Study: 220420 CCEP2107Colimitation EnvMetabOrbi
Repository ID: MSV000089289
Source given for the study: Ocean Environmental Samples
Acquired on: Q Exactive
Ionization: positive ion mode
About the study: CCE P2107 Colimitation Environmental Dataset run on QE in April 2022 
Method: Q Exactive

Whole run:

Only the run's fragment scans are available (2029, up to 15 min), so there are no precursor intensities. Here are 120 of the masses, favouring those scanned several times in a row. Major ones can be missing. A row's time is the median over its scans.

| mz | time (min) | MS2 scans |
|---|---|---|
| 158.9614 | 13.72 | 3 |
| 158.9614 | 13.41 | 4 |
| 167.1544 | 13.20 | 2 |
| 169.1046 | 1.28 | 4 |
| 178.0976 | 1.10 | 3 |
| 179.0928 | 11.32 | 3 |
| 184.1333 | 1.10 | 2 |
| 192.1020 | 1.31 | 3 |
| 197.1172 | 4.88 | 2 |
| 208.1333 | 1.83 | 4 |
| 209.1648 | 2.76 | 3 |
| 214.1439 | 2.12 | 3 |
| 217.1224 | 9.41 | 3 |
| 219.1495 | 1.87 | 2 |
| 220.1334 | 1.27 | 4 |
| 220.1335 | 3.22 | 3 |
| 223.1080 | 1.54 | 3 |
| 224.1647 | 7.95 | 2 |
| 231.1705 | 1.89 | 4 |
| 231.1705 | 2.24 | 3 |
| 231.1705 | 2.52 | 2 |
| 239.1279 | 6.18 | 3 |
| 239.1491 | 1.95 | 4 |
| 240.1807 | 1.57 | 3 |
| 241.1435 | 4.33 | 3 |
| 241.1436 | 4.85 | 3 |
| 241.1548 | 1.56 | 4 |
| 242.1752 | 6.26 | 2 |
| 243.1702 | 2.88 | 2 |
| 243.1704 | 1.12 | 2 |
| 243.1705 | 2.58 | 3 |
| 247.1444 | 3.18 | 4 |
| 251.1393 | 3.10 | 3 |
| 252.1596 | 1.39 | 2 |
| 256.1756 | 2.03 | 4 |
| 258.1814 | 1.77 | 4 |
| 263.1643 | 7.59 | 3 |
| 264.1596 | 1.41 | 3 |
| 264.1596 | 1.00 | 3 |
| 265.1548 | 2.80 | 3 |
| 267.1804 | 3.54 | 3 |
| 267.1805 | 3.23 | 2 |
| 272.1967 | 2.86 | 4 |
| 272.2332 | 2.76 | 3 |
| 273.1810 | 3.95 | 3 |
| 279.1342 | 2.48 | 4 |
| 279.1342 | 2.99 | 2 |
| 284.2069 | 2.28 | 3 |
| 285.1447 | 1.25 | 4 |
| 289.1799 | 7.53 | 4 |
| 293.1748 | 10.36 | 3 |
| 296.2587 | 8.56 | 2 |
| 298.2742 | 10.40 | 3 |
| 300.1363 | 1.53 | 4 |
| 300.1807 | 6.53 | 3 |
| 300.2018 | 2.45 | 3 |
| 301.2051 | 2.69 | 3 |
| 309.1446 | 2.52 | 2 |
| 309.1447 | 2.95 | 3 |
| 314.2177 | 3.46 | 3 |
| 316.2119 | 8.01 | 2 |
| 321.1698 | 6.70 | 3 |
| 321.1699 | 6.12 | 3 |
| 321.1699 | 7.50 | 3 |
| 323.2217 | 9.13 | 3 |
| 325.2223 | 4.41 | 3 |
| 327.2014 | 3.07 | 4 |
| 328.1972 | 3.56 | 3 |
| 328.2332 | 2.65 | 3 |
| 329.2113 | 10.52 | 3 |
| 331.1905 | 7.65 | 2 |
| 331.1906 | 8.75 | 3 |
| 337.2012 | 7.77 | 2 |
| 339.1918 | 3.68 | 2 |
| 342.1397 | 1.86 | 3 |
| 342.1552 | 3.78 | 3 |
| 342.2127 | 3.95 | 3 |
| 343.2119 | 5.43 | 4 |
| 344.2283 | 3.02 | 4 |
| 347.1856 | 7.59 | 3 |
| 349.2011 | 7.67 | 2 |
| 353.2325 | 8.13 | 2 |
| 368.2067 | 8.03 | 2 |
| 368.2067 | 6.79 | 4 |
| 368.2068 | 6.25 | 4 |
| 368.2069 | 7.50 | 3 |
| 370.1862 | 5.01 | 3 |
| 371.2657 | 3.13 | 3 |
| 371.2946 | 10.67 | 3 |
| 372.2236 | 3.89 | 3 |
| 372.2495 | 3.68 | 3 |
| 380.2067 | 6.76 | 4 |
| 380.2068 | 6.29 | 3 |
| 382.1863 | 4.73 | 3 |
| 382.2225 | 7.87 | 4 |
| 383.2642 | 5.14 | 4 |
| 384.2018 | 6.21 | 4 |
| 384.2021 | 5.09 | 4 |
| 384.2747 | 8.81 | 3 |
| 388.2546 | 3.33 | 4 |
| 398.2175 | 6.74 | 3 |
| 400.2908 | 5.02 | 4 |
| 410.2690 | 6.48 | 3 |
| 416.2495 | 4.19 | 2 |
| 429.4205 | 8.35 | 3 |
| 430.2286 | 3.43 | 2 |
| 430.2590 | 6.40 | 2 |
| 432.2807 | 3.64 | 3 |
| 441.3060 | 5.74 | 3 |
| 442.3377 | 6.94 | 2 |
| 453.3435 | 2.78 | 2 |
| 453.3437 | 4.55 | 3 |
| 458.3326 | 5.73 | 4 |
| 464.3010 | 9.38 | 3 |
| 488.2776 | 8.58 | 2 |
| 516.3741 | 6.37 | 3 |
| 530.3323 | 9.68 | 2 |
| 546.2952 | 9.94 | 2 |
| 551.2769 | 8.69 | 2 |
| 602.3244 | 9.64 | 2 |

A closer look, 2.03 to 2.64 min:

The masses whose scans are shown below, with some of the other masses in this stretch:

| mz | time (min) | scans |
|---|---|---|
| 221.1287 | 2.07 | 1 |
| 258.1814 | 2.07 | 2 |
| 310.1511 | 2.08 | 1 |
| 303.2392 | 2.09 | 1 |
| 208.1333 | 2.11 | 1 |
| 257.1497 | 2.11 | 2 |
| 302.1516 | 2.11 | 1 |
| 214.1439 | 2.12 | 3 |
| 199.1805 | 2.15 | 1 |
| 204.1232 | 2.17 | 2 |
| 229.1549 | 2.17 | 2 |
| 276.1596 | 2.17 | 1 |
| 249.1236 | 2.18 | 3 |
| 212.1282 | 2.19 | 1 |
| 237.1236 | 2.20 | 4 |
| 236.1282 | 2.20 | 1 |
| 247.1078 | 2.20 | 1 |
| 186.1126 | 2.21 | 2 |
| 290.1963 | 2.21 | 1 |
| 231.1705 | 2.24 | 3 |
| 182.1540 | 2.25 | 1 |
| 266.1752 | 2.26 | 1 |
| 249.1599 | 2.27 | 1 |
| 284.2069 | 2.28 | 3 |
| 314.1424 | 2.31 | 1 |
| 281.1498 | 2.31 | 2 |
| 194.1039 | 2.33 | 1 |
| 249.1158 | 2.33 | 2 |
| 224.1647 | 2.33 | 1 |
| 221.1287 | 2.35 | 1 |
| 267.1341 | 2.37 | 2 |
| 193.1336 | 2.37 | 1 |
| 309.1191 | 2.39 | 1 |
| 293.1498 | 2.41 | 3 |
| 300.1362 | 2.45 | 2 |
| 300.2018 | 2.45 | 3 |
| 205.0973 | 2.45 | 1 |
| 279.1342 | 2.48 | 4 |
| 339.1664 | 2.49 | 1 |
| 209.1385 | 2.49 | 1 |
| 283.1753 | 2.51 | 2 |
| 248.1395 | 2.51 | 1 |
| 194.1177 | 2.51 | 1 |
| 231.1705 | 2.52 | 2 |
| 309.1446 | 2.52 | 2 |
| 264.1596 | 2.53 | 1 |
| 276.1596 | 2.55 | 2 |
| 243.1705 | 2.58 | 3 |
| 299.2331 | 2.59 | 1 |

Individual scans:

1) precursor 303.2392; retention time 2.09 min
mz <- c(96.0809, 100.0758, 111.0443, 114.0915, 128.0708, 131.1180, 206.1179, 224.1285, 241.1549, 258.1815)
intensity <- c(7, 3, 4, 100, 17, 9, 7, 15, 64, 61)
Mass differences fit C2H7N to 258.1815. Candidate ion formulas, none certain: C14H31N4O3+, score 0.54. If right, neutral C14H30N4O3, [M+H]+. Under C14H31N4O3+: fragment formulas: 258.1815 C12H24N3O3+, 131.1180 C6H15N2O+, 128.0708 C6H10NO2+, 114.0915 C6H12NO+, 96.0809 C6H10N+. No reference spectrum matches.

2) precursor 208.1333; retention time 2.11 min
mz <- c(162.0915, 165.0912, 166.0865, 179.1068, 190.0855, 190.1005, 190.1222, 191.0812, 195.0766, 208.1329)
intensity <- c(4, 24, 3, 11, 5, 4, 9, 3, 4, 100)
Ion formula C12H18NO2+; adduct and structure open. Likely class: Tetrahydroisoquinolines.
Peak assignments: 162.0915 = C10H12NO+ loss of C2H6O; 165.0912 = C10H13O2+ loss of C2H5N; 166.0865 = C9H12NO2+ loss of C3H6; 179.1068 = C11H15O2+ loss of CH3N; 190.1222 = C12H16NO+ loss of H2O; 208.1329 = C12H18NO2+ (precursor)

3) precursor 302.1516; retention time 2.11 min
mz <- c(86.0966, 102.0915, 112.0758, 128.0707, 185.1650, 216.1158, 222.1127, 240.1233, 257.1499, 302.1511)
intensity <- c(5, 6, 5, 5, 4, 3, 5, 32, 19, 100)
Fragments with one fitting formula: 128.0707 C6H10NO2+, 112.0758 C6H10NO+, 102.0915 C5H12NO+, 86.0966 C5H12N+. No formula scored well. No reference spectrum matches.

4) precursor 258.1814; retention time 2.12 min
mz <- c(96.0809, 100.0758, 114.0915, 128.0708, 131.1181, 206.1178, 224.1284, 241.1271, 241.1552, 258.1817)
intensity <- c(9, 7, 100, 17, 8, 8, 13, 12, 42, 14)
Ion formula C12H24N3O3+; adduct and structure open. Likely class: Fatty Acyls.
Peak assignments: 96.0809 = C6H10N+; 100.0758 = C5H10NO+; 114.0915 = C6H12NO+; 128.0708 = C6H10NO2+; 131.1181 = C6H15N2O+; 241.1552 = C12H21N2O3+ loss of NH3; 258.1817 = C12H24N3O3+ (precursor)

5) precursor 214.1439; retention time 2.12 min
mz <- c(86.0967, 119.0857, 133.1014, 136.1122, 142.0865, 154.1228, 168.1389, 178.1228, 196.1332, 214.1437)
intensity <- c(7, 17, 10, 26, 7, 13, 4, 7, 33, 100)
Ion formula C11H20NO3+; adduct and structure open.
Peak assignments: 86.0967 = C5H12N+; 119.0857 = C9H11+; 136.1122 = C9H14N+ loss of C2H6O3; 142.0865 = C7H12NO2+ loss of C4H8O; 154.1228 = C9H16NO+ loss of C2H4O2; 168.1389 = C10H18NO+ loss of CH2O2; 178.1228 = C11H16NO+ loss of 2 H2O; 196.1332 = C11H18NO2+ loss of H2O; 214.1437 = C11H20NO3+ (precursor)

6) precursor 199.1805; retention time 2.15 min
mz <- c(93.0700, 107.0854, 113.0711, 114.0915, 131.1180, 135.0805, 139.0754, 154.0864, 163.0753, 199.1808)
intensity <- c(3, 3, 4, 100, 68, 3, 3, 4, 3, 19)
Likely formula C11H22N2O ([M+H]+, ion C11H23N2O+).
Ranked candidates for C11H22N2O [M+H]+: CC(=O)NCCCCNC1CCCC1 (0.16); other (0.84)
Peak assignments: 113.0711 = C5H9N2O+ loss of C6H14; 114.0915 = C6H12NO+ loss of C5H11N; 131.1180 = C6H15N2O+ loss of C5H8; 199.1808 = C11H23N2O+ (precursor)

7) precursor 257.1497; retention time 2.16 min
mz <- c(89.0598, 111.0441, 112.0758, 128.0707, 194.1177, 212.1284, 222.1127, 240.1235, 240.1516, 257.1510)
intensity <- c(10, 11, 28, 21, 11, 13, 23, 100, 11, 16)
Ion formula C12H21N2O4+; adduct and structure open.
Peak assignments: 89.0598 = C4H9O2+; 111.0441 = C6H7O2+; 112.0758 = C6H10NO+; 128.0707 = C6H10NO2+; 194.1177 = C11H16NO2+ loss of CH5NO2; 212.1284 = C11H18NO3+ loss of CH3NO; 222.1127 = C12H16NO3+ loss of H2O + NH3; 240.1235 = C12H18NO4+ loss of NH3; 257.1510 = C12H21N2O4+ (precursor)

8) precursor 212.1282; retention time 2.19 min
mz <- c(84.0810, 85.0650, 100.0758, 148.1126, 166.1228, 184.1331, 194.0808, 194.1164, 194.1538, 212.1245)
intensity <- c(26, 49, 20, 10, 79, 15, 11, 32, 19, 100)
Mass differences fit CO to 184.1331, CH2O2 to 166.1228, CH2O2 + H2O to 148.1126. Fragments with one fitting formula: 166.1228 C10H16NO+, 148.1126 C10H14N+, 100.0758 C5H10NO+, 85.0650 C5H9O+, 84.0810 C5H10N+. No formula scored well. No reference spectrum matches.

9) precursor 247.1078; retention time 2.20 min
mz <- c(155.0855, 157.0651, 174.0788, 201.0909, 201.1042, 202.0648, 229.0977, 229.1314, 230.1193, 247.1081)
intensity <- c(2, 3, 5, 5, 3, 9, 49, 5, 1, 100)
Likely formula C13H14N2O3 ([M+H]+, ion C13H15N2O3+).
Peak assignments: 157.0651 = C11H9O+ loss of C2H6N2O2; 174.0788 = C10H10N2O+•; 229.0977 = C13H13N2O2+ loss of H2O; 247.1081 = C13H15N2O3+ (precursor)

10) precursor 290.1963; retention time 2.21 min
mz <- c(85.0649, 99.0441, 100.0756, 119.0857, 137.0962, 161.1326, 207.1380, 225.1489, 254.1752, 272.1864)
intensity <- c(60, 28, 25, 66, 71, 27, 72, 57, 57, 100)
Ion formula C14H28NO5+; adduct and structure open.
Peak assignments: 85.0649 = C5H9O+; 99.0441 = C5H7O2+; 100.0756 = C5H10NO+; 119.0857 = C9H11+; 137.0962 = C9H13O+; 161.1326 = C12H17+; 207.1380 = C13H19O2+; 225.1489 = C13H21O3+; 254.1752 = C14H24NO3+ loss of 2 H2O; 272.1864 = C14H26NO4+ loss of H2O

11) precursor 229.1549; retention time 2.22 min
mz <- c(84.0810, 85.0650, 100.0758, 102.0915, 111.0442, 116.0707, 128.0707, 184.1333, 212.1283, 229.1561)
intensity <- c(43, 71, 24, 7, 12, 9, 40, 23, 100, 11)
Ion formula C11H21N2O3+; adduct and structure open.
Peak assignments: 84.0810 = C5H10N+; 85.0650 = C5H9O+; 100.0758 = C5H10NO+; 102.0915 = C5H12NO+; 111.0442 = C6H7O2+; 116.0707 = C5H10NO2+; 128.0707 = C6H10NO2+; 184.1333 = C10H18NO2+ loss of CH3NO; 212.1283 = C11H18NO3+ loss of NH3; 229.1561 = C11H21N2O3+ (precursor)

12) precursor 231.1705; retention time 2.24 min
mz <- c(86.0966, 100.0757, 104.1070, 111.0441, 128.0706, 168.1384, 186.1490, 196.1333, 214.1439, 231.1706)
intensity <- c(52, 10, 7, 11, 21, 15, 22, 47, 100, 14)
Likely formula C11H22N2O3 ([M+H]+, ion C11H23N2O3+). Likely class: Fatty Acyls.
Ranked candidates for C11H22N2O3 [M+H]+: NC(=O)CCCCC(=O)NCCCCCO (in silico) (0.14); other (0.86)
Peak assignments: 86.0966 = C5H12N+; 100.0757 = C5H10NO+; 104.1070 = C5H14NO+; 111.0441 = C6H7O2+; 128.0706 = C6H10NO2+; 168.1384 = C10H18NO+ loss of CH5NO2; 186.1490 = C10H20NO2+ loss of CH3NO; 196.1333 = C11H18NO2+ loss of H2O + NH3; 214.1439 = C11H20NO3+ loss of NH3; 231.1706 = C11H23N2O3+ (precursor)

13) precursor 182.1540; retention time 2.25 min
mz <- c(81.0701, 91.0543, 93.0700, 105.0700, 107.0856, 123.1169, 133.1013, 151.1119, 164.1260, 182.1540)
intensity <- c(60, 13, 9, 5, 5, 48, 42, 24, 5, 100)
Ion formula C11H20NO+; adduct and structure open.
Peak assignments: 81.0701 = C6H9+; 91.0543 = C7H7+; 93.0700 = C7H9+ loss of C4H11NO; 105.0700 = C8H9+; 107.0856 = C8H11+ loss of C3H9NO; 123.1169 = C9H15+ loss of C2H5NO; 151.1119 = C10H15O+ loss of CH5N; 182.1540 = C11H20NO+ (precursor)

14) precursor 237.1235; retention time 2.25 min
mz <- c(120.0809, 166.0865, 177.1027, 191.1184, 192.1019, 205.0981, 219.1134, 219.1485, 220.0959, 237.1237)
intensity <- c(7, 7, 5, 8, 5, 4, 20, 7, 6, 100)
Ion formula C12H17N2O3+; adduct and structure open.
Peak assignments: 120.0809 = C8H10N+; 166.0865 = C9H12NO2+ loss of C3H5NO; 177.1027 = C10H13N2O+ loss of C2H4O2; 191.1184 = C11H15N2O+ loss of CH2O2; 192.1019 = C11H14NO2+ loss of CH3NO; 205.0981 = C11H13N2O2+ loss of CH4O; 219.1134 = C12H15N2O2+ loss of H2O; 237.1237 = C12H17N2O3+ (precursor)

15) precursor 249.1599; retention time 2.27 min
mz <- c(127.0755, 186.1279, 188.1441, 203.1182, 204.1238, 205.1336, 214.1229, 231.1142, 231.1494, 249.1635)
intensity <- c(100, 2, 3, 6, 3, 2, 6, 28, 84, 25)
Ion formula C14H21N2O2+; adduct and structure open.
Peak assignments: 127.0755 = C7H11O2+; 203.1182 = C12H15N2O+ loss of C2H6O; 214.1229 = C14H16NO+ loss of H2O + NH3; 231.1494 = C14H19N2O+ loss of H2O

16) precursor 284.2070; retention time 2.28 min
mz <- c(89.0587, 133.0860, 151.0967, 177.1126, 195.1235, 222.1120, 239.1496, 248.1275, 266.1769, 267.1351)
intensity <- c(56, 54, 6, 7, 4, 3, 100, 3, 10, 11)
Likely formula C12H26O6 ([M+NH4]+, ion C12H30NO6+). Likely class: Organooxygen compounds.
Ranked candidates for C12H26O6 [M+NH4]+: 3,6,9,12,15-Pentaoxaheptadecan-1-ol, CCOCCOCCOCCOCCOCCO (0.41); other (0.59)
Peak assignments: 151.0967 = C6H15O4+; 239.1496 = C10H23O6+ loss of C2H7N

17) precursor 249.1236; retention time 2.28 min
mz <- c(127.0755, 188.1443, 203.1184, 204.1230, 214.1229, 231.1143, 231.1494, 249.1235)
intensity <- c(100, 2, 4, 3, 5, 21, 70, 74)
Ion formula C13H17N2O3+; adduct and structure open.
Ranked candidates: CC(NCCc1c[nH]c2ccc(O)cc12)C(=O)O as [M+H]+ (0.05); jenamidine B, CC(=CC(C)O)C1=CC(=O)N2CCCC(=O)C2(O)N1 as [M+H-H2O]+ (0.04); Cc1c(CO)c2c(n1C)C(=O)C=C(N(C)C)C2=O as [M+H]+ (0.03); other (0.88)
Peak assignments: 127.0755 = C7H11O2+; 203.1184 = C12H15N2O+ loss of CH2O2; 249.1235 = C13H17N2O3+ (precursor)

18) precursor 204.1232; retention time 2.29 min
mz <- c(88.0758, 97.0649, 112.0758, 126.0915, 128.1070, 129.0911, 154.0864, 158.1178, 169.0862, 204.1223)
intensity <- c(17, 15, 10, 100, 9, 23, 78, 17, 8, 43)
Ion formula C9H18NO4+; adduct and structure open.
Peak assignments: 97.0649 = C6H9O+; 129.0911 = C7H13O2+ loss of C2H5NO2; 154.0864 = C8H12NO2+; 158.1178 = C8H16NO2+ loss of CH2O2; 169.0862 = C9H13O3+ loss of H2O + NH3; 204.1223 = C9H18NO4+ (precursor)

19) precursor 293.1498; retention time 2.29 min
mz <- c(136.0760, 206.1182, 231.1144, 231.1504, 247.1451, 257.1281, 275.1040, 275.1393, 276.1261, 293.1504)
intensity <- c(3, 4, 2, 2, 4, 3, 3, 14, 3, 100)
Ion formula C15H21N2O4+; adduct and structure open.
Peak assignments: 136.0760 = C8H10NO+; 206.1182 = C12H16NO2+ loss of C3H5NO2; 247.1451 = C14H19N2O2+ loss of CH2O2; 257.1281 = C15H17N2O2+ loss of 2 H2O; 275.1393 = C15H19N2O3+ loss of H2O; 293.1504 = C15H21N2O4+ (precursor)

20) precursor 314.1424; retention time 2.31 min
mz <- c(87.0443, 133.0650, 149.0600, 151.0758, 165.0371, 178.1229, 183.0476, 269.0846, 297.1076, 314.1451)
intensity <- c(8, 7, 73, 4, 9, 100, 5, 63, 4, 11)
Mass differences fit C2H7N to 269.0846. Candidate ion formulas, none certain: C15H24NO4S+, score 0.79. If right, neutral C15H23NO4S, [M+H]+. Under C15H24NO4S+: fragment formulas: 269.0846 C13H17O4S+, 183.0476 C9H11O2S+, 178.1229 C11H16NO+, 165.0371 C9H9OS+, 151.0758 C9H11O2+, 149.0600 C9H9O2+, 133.0650 C9H9O+, 87.0443 C4H7O2+. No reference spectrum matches.

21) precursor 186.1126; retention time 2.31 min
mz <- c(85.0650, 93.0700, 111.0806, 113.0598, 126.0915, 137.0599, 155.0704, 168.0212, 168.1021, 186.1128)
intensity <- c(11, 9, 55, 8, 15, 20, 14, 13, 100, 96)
Ion formula C9H16NO3+; adduct and structure open.
Peak assignments: 85.0650 = C5H9O+; 93.0700 = C7H9+ loss of C2H7NO3; 111.0806 = C7H11O+ loss of C2H5NO2; 113.0598 = C6H9O2+ loss of C3H7NO; 126.0915 = C7H12NO+ loss of C2H4O2; 137.0599 = C8H9O2+; 155.0704 = C8H11O3+ loss of CH5N; 168.1021 = C9H14NO2+ loss of H2O; 186.1128 = C9H16NO3+ (precursor)

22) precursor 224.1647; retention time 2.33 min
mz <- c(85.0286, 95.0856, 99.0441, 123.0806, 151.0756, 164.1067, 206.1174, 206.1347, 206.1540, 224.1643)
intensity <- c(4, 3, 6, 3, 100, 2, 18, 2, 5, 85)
Ion formula C13H22NO2+; adduct and structure open.
Peak assignments: 99.0441 = C5H7O2+; 151.0756 = C9H11O2+ loss of C4H11N; 206.1540 = C13H20NO+ loss of H2O; 224.1643 = C13H22NO2+ (precursor)

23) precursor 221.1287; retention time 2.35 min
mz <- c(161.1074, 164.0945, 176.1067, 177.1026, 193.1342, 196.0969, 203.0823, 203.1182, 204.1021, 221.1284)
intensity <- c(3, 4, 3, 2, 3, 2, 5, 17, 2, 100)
Ion formula C12H17N2O2+; adduct and structure open.
Peak assignments: 161.1074 = C10H13N2+ loss of C2H4O2; 164.0945 = C9H12N2O+•; 176.1067 = C11H14NO+ loss of CH3NO; 177.1026 = C10H13N2O+ loss of C2H4O; 193.1342 = C11H17N2O+ loss of CO; 203.1182 = C12H15N2O+ loss of H2O; 204.1021 = C12H14NO2+ loss of NH3; 221.1284 = C12H17N2O2+ (precursor)

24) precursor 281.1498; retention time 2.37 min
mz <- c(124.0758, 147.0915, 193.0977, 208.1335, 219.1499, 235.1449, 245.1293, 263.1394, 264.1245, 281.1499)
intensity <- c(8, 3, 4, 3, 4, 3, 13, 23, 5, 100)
Ion formula C14H21N2O4+; adduct and structure open.
Peak assignments: 124.0758 = C7H10NO+; 147.0915 = C9H11N2+; 193.0977 = C10H13N2O2+ loss of C4H8O2; 208.1335 = C12H18NO2+ loss of C2H3NO2; 219.1499 = C13H19N2O+ loss of CH2O3; 235.1449 = C13H19N2O2+ loss of CH2O2; 245.1293 = C14H17N2O2+ loss of 2 H2O; 263.1394 = C14H19N2O3+ loss of H2O; 281.1499 = C14H21N2O4+ (precursor)

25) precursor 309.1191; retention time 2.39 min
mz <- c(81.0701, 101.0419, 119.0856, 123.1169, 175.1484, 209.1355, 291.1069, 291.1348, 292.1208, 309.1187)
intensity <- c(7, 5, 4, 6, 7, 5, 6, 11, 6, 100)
Fragments with one fitting formula: 123.1169 C9H15+, 119.0856 C9H11+, 81.0701 C6H9+. No formula scored well. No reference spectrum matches.

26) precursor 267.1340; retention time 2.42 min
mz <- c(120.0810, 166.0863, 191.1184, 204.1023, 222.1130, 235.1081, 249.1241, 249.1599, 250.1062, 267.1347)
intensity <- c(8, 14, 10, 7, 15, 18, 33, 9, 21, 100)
Ion formula C13H19N2O4+; adduct and structure open.
Peak assignments: 120.0810 = C8H10N+; 166.0863 = C9H12NO2+; 191.1184 = C11H15N2O+ loss of C2H4O3; 204.1023 = C12H14NO2+ loss of CH5NO2; 222.1130 = C12H16NO3+ loss of CH3NO; 235.1081 = C12H15N2O3+ loss of CH4O; 249.1241 = C13H17N2O3+ loss of H2O; 267.1347 = C13H19N2O4+ (precursor)

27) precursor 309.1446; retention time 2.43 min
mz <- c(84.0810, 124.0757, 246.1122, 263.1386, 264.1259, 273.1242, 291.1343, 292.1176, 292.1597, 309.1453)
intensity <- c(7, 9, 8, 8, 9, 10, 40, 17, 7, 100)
Ion formula C15H21N2O5+; adduct and structure open.
Peak assignments: 84.0810 = C5H10N+; 124.0757 = C7H10NO+; 246.1122 = C14H16NO3+ loss of CH5NO2; 263.1386 = C14H19N2O3+ loss of CH2O2; 273.1242 = C15H17N2O3+ loss of 2 H2O; 291.1343 = C15H19N2O4+ loss of H2O; 292.1176 = C15H18NO5+ loss of NH3; 309.1453 = C15H21N2O5+ (precursor)

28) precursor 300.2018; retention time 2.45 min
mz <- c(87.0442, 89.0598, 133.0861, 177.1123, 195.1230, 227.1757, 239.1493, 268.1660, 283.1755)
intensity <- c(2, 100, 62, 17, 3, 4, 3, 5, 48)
Best structure, with high confidence: Hexaethylene glycol, OCCOCCOCCOCCOCCOCCO (C12H26O7, [M+NH4]+). Likely class: Organooxygen compounds.
Ranked candidates for C12H26O7 [M+NH4]+: Hexaethylene glycol, OCCOCCOCCOCCOCCOCCO (0.95); other (0.05)
Peak assignments: 89.0598 = C4H9O2+ (*CCOCCO); 283.1755 = C12H27O7+ loss of NH3

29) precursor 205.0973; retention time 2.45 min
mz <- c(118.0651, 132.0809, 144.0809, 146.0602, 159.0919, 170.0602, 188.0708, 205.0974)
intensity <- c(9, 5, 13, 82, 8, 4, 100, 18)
Tryptophan, C11H12N2O2, [M+H]+, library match (level 2). SMILES NC(Cc1c[nH]c2ccccc12)C(=O)O The isomer O=C(O)CNCc1c[nH]c2ccccc12 fits about as well. Belongs to Organoheterocyclic compounds > Indoles and derivatives.
Peak assignments: 118.0651 = C8H8N+ loss of C3H5NO2; 132.0809 = C9H10N+ loss of C2H3NO2; 144.0809 = C10H10N+ loss of CH3NO2; 146.0602 = C9H8NO+ loss of C2H5NO; 159.0919 = C10H11N2+ loss of CH2O2; 170.0602 = C11H8NO+ loss of H2O + NH3; 188.0708 = C11H10NO2+ loss of NH3; 205.0974 = C11H13N2O2+ (precursor)

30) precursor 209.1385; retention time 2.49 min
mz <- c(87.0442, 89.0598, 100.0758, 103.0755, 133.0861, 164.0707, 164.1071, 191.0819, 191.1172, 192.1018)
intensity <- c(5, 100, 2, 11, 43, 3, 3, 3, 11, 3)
Likely formula C9H20O5 ([M+H]+, ion C9H21O5+).
Ranked candidates for C9H20O5 [M+H]+: COCCOCCOCCOCCO (0.28); 3-[2-[2-(2-hydroxyethoxy)ethoxy]ethoxy]propan-1-ol, OCCCOCCOCCOCCO (in silico) (0.05); other (0.67)
Peak assignments: 87.0442 = C4H7O2+; 89.0598 = C4H9O2+; 103.0755 = C5H11O2+

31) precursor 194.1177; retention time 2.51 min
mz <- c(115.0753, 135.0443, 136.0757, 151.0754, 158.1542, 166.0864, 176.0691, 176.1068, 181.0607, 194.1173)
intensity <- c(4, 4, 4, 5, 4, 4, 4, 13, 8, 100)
Likely formula C11H15NO2 ([M+H]+, ion C11H16NO2+).
Peak assignments: 115.0753 = C6H11O2+ loss of C5H5N; 135.0443 = C8H7O2+ loss of C3H9N; 136.0757 = C8H10NO+ loss of C3H6O; 151.0754 = C9H11O2+ loss of C2H5N; 166.0864 = C9H12NO2+ loss of C2H4; 176.1068 = C11H14NO+ loss of H2O; 194.1173 = C11H16NO2+ (precursor)

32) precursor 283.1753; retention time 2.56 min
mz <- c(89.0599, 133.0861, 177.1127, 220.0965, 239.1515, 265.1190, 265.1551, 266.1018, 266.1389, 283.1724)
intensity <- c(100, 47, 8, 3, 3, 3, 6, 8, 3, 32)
Comes out with scan 28, and the two masses fit one molecule, C12H26O7, as [M+NH4]+ there and [M+H]+ here. Putatively Hexaethylene glycol (C12H26O7, [M+H]+): OCCOCCOCCOCCOCCOCCO. Class: Organooxygen compounds.
Peak assignments: 89.0599 = C4H9O2+ (*CCOCCO); 177.1127 = C8H17O4+ (*CCOCCOCCOCCO); 283.1724 = C12H27O7+ (precursor)

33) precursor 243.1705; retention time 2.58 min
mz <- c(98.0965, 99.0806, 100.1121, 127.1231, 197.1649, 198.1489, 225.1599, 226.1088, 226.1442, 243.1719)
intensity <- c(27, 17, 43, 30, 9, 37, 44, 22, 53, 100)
Likely formula C12H22N2O3 ([M+H]+, ion C12H23N2O3+).
Peak assignments: 98.0965 = C6H12N+; 99.0806 = C6H11O+; 100.1121 = C6H14N+; 127.1231 = C7H15N2+; 197.1649 = C11H21N2O+ loss of CH2O2; 198.1489 = C11H20NO2+ loss of CH3NO; 225.1599 = C12H21N2O2+ loss of H2O; 226.1442 = C12H20NO3+ loss of NH3; 243.1719 = C12H23N2O3+ (precursor)

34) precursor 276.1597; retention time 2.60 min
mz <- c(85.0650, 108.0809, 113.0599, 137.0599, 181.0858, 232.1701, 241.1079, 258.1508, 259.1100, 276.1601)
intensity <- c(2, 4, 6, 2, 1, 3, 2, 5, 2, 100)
Ion formula C16H22NO3+; adduct and structure open.
Peak assignments: 85.0650 = C5H9O+; 108.0809 = C7H10N+; 113.0599 = C6H9O2+; 137.0599 = C8H9O2+; 181.0858 = C10H13O3+ loss of C6H9N; 232.1701 = C15H22NO+ loss of CO2; 276.1601 = C16H22NO3+ (precursor)

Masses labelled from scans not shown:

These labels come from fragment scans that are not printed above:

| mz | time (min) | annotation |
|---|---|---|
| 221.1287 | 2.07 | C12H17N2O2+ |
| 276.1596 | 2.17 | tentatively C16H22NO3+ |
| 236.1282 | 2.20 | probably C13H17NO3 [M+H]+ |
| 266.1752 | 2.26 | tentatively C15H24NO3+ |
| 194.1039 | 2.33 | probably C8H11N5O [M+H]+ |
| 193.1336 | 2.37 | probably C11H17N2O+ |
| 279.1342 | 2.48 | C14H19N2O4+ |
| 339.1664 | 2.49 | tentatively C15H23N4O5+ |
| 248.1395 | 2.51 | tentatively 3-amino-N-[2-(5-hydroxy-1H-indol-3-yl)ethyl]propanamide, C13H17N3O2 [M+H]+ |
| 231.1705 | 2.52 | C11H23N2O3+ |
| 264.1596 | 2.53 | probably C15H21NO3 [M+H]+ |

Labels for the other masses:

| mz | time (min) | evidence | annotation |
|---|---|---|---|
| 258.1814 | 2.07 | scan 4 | C12H24N3O3+ |
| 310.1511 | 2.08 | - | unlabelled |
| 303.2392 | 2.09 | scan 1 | unlabelled |
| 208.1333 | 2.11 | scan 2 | C12H18NO2+ |
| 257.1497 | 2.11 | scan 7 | C12H21N2O4+ |
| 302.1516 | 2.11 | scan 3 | unlabelled |
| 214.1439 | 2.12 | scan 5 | C11H20NO3+ |
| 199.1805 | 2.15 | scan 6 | probably C11H22N2O [M+H]+ |
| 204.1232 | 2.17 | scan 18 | C9H18NO4+ |
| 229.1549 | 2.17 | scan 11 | C11H21N2O3+ |
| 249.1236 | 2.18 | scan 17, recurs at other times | C13H17N2O3+ (perhaps background, or a peak's tail) |
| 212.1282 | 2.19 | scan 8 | unlabelled |
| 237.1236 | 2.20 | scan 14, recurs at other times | C12H17N2O3+ (perhaps background, or a peak's tail) |
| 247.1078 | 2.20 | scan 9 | probably C13H14N2O3 [M+H]+ |
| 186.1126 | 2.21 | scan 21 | C9H16NO3+ |
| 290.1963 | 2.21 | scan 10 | C14H28NO5+ |
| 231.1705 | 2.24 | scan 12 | probably C11H22N2O3 [M+H]+ |
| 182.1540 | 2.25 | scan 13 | C11H20NO+ |
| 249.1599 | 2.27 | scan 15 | C14H21N2O2+ |
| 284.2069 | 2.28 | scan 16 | probably C12H26O6 [M+NH4]+ |
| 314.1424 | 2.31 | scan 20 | unlabelled |
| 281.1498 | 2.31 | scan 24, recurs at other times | C14H21N2O4+ (perhaps background, or a peak's tail) |
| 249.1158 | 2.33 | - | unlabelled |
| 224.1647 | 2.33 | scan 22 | C13H22NO2+ |
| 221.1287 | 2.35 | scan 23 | C12H17N2O2+ |
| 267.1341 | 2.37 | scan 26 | C13H19N2O4+ |
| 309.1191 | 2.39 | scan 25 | unlabelled |
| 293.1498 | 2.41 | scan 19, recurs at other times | C15H21N2O4+ (perhaps background, or a peak's tail) |
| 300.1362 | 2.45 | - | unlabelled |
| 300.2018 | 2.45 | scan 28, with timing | probably [M+NH4]+ of the molecule that gives 283.1753 (putatively Hexaethylene glycol), usually a lab contaminant |
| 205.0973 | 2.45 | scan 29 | putatively Tryptophan or an isomer, C11H12N2O2 [M+H]+ |
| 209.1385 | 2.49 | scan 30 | probably C9H20O5 [M+H]+ |
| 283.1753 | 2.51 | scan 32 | putatively Hexaethylene glycol, C12H26O7 [M+H]+, usually a lab contaminant |
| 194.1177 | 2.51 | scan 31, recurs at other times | probably C11H15NO2 [M+H]+ (perhaps background, or a peak's tail) |
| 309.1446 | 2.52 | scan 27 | C15H21N2O5+ |
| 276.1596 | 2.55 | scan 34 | C16H22NO3+ |
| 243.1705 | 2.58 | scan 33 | probably C12H22N2O3 [M+H]+ |
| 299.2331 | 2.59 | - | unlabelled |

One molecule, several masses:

- At 2.51 min, 2 masses probably come from one molecule, putatively Hexaethylene glycol (C12H26O7), usually a lab contaminant: 283.1753 [M+H]+ and 300.2018 [M+NH4]+.